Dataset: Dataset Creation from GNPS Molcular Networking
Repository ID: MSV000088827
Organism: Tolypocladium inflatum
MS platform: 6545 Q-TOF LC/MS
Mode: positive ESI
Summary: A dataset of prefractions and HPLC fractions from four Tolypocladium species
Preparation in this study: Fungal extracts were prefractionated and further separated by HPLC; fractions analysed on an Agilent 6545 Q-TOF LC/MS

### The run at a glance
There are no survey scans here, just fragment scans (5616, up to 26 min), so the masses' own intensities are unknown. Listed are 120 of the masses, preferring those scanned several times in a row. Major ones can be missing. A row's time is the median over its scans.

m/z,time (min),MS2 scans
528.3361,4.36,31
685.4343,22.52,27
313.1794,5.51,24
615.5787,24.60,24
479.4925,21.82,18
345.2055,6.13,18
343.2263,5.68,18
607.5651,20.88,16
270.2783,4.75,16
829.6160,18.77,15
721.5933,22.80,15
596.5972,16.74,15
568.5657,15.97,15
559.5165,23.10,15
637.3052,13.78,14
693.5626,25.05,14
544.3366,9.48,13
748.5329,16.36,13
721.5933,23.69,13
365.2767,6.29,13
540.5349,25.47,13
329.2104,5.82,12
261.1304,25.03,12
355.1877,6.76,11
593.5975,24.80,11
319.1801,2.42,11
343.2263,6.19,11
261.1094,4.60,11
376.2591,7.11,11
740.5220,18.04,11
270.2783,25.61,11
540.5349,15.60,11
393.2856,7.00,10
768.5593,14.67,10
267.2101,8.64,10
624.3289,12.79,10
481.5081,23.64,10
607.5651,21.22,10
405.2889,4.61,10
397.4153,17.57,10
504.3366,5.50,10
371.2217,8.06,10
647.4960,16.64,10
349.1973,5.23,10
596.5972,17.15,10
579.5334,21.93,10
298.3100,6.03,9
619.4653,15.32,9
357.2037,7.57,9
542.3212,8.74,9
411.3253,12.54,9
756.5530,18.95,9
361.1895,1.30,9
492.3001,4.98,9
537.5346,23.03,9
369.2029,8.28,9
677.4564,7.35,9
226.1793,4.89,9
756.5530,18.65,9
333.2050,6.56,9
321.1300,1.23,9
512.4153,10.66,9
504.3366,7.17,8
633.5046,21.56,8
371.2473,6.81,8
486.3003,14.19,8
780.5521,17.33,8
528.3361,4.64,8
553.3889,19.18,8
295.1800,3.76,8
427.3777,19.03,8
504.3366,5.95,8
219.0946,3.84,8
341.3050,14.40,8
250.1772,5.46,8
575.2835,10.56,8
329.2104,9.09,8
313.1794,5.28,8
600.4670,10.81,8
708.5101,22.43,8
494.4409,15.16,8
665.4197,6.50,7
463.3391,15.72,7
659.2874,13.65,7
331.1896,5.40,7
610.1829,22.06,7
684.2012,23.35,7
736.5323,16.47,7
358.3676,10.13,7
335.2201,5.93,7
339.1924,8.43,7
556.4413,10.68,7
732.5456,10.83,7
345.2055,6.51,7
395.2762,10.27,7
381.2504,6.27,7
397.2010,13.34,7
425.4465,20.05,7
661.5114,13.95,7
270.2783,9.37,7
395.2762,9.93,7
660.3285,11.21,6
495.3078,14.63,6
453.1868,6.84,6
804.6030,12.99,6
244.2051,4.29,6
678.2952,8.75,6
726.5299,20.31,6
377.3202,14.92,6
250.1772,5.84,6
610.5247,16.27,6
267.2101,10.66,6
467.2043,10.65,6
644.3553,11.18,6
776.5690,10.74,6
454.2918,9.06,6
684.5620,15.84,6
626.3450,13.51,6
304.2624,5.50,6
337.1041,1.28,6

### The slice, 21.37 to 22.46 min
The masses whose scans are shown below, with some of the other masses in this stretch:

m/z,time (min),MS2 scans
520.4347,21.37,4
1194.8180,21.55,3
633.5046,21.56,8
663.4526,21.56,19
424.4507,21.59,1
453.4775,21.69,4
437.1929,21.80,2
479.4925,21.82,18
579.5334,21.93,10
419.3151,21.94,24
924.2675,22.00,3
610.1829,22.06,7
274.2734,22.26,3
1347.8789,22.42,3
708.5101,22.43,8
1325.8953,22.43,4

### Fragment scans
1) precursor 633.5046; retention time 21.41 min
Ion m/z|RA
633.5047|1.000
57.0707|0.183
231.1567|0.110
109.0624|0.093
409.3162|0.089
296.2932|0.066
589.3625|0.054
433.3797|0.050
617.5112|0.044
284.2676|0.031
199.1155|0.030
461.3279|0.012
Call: Ion formula probably C34H69N2O8+. This scan alone may not settle the call.

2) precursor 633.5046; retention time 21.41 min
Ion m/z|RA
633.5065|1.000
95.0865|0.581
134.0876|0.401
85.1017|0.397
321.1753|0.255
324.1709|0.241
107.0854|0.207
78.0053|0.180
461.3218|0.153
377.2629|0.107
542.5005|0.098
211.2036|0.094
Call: Ion formula probably C34H69N2O8+. This scan alone may not settle the call.

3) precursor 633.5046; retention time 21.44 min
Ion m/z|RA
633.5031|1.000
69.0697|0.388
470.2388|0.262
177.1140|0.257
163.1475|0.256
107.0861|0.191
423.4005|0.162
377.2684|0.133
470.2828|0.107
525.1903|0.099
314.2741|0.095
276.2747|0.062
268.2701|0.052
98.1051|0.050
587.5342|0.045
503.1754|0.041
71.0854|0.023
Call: Ion formula probably C34H69N2O8+. This scan alone may not settle the call.

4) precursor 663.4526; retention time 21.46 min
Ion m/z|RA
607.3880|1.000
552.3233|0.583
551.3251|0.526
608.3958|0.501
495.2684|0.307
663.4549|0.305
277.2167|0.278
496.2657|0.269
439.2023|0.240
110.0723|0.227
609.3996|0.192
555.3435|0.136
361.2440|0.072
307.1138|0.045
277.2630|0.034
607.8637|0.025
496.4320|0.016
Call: [M+H]+ of C42H63O4P, probably Tris(2,4-di-tert-butylphenyl)phosphate, CC(C)(C)c1ccc(OP(=O)(Oc2ccc(C(C)(C)C)cc2C(C)(C)C)Oc2ccc(C(C)(C)C)cc2C(C)(C)C)c(C(C)(C)C)c1.

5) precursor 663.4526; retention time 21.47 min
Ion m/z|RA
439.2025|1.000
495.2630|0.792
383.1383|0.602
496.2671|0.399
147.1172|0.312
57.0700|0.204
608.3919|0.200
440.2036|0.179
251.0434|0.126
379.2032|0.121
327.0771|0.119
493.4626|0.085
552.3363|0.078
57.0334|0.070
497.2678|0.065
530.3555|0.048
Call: Low-mass fragments fit 57.0700 C4H9+, 57.0334 C3H5O+.

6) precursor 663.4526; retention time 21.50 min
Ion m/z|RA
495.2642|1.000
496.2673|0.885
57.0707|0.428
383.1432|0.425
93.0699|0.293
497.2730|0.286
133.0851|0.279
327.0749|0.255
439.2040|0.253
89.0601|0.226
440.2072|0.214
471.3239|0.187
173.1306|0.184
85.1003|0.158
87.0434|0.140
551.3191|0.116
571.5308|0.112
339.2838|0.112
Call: Ion C42H64O4P+, likely [M+H]+ of C42H63O4P; structure open.

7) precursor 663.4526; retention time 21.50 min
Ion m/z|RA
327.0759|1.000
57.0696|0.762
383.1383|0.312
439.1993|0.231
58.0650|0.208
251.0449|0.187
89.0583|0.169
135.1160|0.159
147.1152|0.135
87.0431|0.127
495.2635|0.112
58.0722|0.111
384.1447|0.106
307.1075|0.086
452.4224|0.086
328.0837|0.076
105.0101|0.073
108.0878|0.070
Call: The ion is C42H64O4P+. This scan alone may not settle the call.

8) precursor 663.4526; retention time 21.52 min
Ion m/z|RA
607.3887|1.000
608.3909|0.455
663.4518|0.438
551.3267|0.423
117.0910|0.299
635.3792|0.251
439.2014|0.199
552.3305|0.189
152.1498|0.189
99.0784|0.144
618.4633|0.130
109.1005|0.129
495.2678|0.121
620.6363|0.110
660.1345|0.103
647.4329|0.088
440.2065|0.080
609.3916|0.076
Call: [M+H]+ of C42H63O4P; a weak lead is Tris(2,4-di-tert-butylphenyl)phosphate, CC(C)(C)c1ccc(OP(=O)(Oc2ccc(C(C)(C)C)cc2C(C)(C)C)Oc2ccc(C(C)(C)C)cc2C(C)(C)C)c(C(C)(C)C)c1 or something close to it.

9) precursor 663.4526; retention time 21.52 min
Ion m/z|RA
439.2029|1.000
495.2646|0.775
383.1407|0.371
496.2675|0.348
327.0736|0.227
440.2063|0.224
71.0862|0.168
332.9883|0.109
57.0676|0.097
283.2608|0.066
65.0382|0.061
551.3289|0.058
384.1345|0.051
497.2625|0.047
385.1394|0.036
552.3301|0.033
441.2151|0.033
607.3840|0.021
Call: [M+H]+ of C42H63O4P, probably Tris(2,4-di-tert-butylphenyl)phosphate, CC(C)(C)c1ccc(OP(=O)(Oc2ccc(C(C)(C)C)cc2C(C)(C)C)Oc2ccc(C(C)(C)C)cc2C(C)(C)C)c(C(C)(C)C)c1. (p = 0.79). Likely class: Organic phosphoric acids and derivatives.
Ranked candidates for C42H63O4P [M+H]+: Tris(2,4-di-tert-butylphenyl)phosphate, CC(C)(C)c1ccc(OP(=O)(Oc2ccc(C(C)(C)C)cc2C(C)(C)C)Oc2ccc(C(C)(C)C)cc2C(C)(C)C)c(C(C)(C)C)c1 (79%); not listed (21%)
Assigned peaks: 551.3289: C34H48O4P+; 495.2646: C30H40O4P+; 439.2029: C26H32O4P+; 383.1407: C22H24O4P+; 71.0862: C5H11+; 65.0382: C5H5+

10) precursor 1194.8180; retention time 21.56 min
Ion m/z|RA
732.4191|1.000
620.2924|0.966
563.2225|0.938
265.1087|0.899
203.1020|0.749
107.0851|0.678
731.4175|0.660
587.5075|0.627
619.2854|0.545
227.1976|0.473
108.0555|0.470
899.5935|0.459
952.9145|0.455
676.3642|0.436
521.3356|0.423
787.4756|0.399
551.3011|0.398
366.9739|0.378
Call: Low-mass fragments fit 108.0555 C5H6N3+, 107.0851 C8H11+.

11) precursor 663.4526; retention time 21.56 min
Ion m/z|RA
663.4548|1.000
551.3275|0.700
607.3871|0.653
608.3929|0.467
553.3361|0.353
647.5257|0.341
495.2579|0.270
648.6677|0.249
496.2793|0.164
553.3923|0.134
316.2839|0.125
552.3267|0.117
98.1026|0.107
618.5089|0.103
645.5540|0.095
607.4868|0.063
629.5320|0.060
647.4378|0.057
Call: The ion is C42H64O4P+.

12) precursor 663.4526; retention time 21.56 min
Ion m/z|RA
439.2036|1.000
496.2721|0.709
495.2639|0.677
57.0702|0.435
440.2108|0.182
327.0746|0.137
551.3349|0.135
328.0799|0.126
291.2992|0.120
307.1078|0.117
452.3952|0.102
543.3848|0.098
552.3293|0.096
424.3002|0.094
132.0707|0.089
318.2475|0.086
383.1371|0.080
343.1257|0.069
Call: Low-mass fragments fit 57.0702 C4H9+. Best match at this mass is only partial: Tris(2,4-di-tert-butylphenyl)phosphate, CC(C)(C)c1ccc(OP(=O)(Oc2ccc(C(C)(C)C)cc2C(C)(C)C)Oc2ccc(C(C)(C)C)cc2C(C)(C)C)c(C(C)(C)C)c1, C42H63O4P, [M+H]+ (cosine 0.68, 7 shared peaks).

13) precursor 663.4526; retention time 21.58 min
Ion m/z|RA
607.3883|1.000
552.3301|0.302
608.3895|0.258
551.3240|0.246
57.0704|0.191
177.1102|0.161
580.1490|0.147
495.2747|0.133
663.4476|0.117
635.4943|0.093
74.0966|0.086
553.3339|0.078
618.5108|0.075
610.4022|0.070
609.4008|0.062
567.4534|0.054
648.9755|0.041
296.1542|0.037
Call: The ion is C42H64O4P+. This scan alone may not settle the call.

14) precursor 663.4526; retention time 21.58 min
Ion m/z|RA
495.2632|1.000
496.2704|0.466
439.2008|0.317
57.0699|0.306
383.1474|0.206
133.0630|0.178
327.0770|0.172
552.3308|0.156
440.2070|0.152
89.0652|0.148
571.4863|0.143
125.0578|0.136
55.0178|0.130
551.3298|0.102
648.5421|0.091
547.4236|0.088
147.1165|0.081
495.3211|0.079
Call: Low-mass fragments fit 147.1165 C11H15+, 57.0699 C4H9+, 55.0178 C3H3O+.

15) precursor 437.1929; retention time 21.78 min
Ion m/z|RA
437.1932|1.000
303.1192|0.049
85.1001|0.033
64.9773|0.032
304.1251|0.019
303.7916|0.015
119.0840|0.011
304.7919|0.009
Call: Ion formula probably C24H30NaO6+. This scan alone may not settle the call.

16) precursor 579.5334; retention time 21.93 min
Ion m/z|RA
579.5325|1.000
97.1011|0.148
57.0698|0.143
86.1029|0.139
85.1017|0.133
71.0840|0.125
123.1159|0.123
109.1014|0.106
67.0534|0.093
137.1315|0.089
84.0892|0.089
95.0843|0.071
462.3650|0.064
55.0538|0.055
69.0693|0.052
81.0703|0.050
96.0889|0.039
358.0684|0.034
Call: Ion formula probably C37H71O4+. (p = 0.59).
Assigned peaks: 579.5325: C37H71O4+ precursor; 137.1315: C10H17+; 123.1159: C9H15+; 109.1014: C8H13+; 97.1011: C7H13+; 85.1017: C6H13+; 81.0703: C6H9+; 69.0693: C5H9+; 67.0534: C5H7+; 57.0698: C4H9+; 55.0538: C4H7+

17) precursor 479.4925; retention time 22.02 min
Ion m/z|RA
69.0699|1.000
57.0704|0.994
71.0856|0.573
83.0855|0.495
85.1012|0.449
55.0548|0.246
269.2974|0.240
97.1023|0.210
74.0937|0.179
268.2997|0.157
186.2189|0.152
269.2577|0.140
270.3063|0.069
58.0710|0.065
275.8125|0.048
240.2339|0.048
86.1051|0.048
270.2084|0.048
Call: Ion C31H63N2O+, likely [M+H]+ of C31H62N2O; structure open. (p = 0.87).
Ranked candidates for C31H62N2O [M+H]+: CCCCCCCCC=CCCCCCCCCNC(=O)NCCCCCCCCCCCC (in silico) (21%); not listed (79%)
Assigned peaks: 269.2577: C16H33N2O+; 268.2997: C18H38N+; 85.1012: C6H13+; 83.0855: C6H11+; 71.0856: C5H11+; 69.0699: C5H9+; 57.0704: C4H9+; 55.0548: C4H7+

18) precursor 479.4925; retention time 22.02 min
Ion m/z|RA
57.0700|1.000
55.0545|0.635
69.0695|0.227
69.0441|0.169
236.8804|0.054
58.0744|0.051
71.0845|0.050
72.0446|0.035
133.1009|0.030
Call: Ion formula probably C31H63N2O+. This scan alone may not settle the call. (p = 0.87).
Assigned peaks: 71.0845: C5H11+; 69.0695: C5H9+; 69.0441: C3H5N2+; 57.0700: C4H9+; 55.0545: C4H7+

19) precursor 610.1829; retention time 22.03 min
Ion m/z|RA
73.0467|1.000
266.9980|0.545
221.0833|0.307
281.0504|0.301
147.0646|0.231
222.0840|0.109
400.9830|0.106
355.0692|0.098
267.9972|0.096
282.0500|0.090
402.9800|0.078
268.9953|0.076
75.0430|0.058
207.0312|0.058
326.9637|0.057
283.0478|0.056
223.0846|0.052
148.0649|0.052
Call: Reads as siloxane background ion. (p = 0.95)

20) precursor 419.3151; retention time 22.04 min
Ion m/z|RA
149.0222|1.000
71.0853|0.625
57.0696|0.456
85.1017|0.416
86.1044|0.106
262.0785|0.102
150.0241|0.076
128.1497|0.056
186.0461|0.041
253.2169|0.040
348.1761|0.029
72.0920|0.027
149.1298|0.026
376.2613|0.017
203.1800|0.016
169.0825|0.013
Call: Low-mass fragments fit 71.0853 C5H11+, 57.0696 C4H9+.

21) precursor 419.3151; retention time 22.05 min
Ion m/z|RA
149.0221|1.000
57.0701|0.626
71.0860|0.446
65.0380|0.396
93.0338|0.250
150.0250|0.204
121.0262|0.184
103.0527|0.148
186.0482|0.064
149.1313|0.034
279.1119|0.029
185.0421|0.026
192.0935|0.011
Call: Ion C26H43O4+, likely [M+H]+ of C26H42O4; structure open. (p = 0.84). Likely class: Benzene and substituted derivatives. This scan alone may not settle the call.
Ranked candidates for C26H42O4 [M+H]+: Diisononyl phthalate, CC(C)CCCCCCOC(=O)c1ccccc1C(=O)OCCCCCCC(C)C (7%); Octyl decyl phthalate, CCCCCCCCCCOC(=O)c1ccccc1C(=O)OCCCCCCCC (4%); CC(C)CCCCCCCCOC(=O)c1ccccc1C(=O)OCCCCC(C)C (4%); not listed (85%)
Assigned peaks: 93.0338: C6H5O+; 71.0860: C5H11+; 65.0380: C5H5+; 57.0701: C4H9+

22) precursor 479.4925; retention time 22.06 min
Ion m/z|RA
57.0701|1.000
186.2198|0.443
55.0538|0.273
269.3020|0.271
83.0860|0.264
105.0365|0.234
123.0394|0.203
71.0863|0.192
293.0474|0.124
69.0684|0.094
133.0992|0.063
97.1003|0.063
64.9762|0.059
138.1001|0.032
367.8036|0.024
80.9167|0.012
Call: Ion C31H63N2O+, likely [M+H]+ of C31H62N2O; structure open. This scan alone may not settle the call. (p = 0.88).
Ranked candidates for C31H62N2O [M+H]+: CCCCCCCCC=CCCCCCCCCNC(=O)NCCCCCCCCCCCC (in silico) (15%); not listed (85%)
Assigned peaks: 97.1003: C7H13+; 83.0860: C6H11+; 71.0863: C5H11+; 57.0701: C4H9+; 55.0538: C4H7+

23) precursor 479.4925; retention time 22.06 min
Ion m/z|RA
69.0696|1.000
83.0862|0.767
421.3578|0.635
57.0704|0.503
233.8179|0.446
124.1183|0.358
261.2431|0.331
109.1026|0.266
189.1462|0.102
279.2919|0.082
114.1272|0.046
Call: Ion C31H63N2O+, likely [M+H]+ of C31H62N2O; structure open. This scan alone may not settle the call. (p = 0.83).
Ranked candidates for C31H62N2O [M+H]+: CCCCCCCCC=CCCCCCCCCNC(=O)NCCCCCCCCCCCC (in silico) (17%); not listed (83%)
Assigned peaks: 114.1272: C7H16N+; 83.0862: C6H11+; 69.0696: C5H9+; 57.0704: C4H9+

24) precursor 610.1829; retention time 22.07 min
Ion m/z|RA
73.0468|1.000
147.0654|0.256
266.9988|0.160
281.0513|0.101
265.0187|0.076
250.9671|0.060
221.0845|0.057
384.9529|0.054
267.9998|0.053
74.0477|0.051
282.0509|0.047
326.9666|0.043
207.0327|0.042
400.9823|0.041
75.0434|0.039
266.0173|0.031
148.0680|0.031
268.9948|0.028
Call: Reads as siloxane background ion. (p = 0.95)

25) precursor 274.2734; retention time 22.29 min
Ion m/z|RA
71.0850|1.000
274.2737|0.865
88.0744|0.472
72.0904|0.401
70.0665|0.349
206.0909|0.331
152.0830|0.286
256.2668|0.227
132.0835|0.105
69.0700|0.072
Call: The ion is C16H36NO2+.

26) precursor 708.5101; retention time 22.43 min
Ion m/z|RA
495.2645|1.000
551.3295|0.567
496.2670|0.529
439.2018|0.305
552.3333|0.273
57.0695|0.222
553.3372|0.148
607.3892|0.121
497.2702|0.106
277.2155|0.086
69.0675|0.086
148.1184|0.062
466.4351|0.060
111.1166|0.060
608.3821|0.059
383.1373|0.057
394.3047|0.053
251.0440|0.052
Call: Low-mass fragments fit 111.1166 C8H15+, 57.0695 C4H9+.

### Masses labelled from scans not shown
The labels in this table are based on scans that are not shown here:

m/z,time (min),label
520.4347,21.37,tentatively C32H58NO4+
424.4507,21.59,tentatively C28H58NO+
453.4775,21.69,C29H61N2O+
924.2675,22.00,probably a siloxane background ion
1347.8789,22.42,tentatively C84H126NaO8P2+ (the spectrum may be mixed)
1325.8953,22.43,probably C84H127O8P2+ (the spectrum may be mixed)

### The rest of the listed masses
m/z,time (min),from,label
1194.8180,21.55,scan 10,unknown
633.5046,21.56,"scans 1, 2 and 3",tentatively C34H69N2O8+
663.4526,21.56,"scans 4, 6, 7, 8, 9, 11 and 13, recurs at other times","likely Tris(2,4-di-tert-butylphenyl)phosphate, C42H63O4P [M+H]+, usually a lab contaminant (perhaps background, or a peak's tail)"
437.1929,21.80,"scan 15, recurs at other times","tentatively C24H30NaO6+ (perhaps background, or a peak's tail)"
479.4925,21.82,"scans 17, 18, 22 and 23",probably C31H62N2O [M+H]+
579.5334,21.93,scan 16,tentatively C37H71O4+
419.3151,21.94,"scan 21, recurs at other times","probably C26H42O4 [M+H]+ (perhaps background, or a peak's tail)"
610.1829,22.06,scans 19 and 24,probably a siloxane background ion
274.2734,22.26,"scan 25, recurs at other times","probably C16H36NO2+ (perhaps background, or a peak's tail)"
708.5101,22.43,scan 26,unknown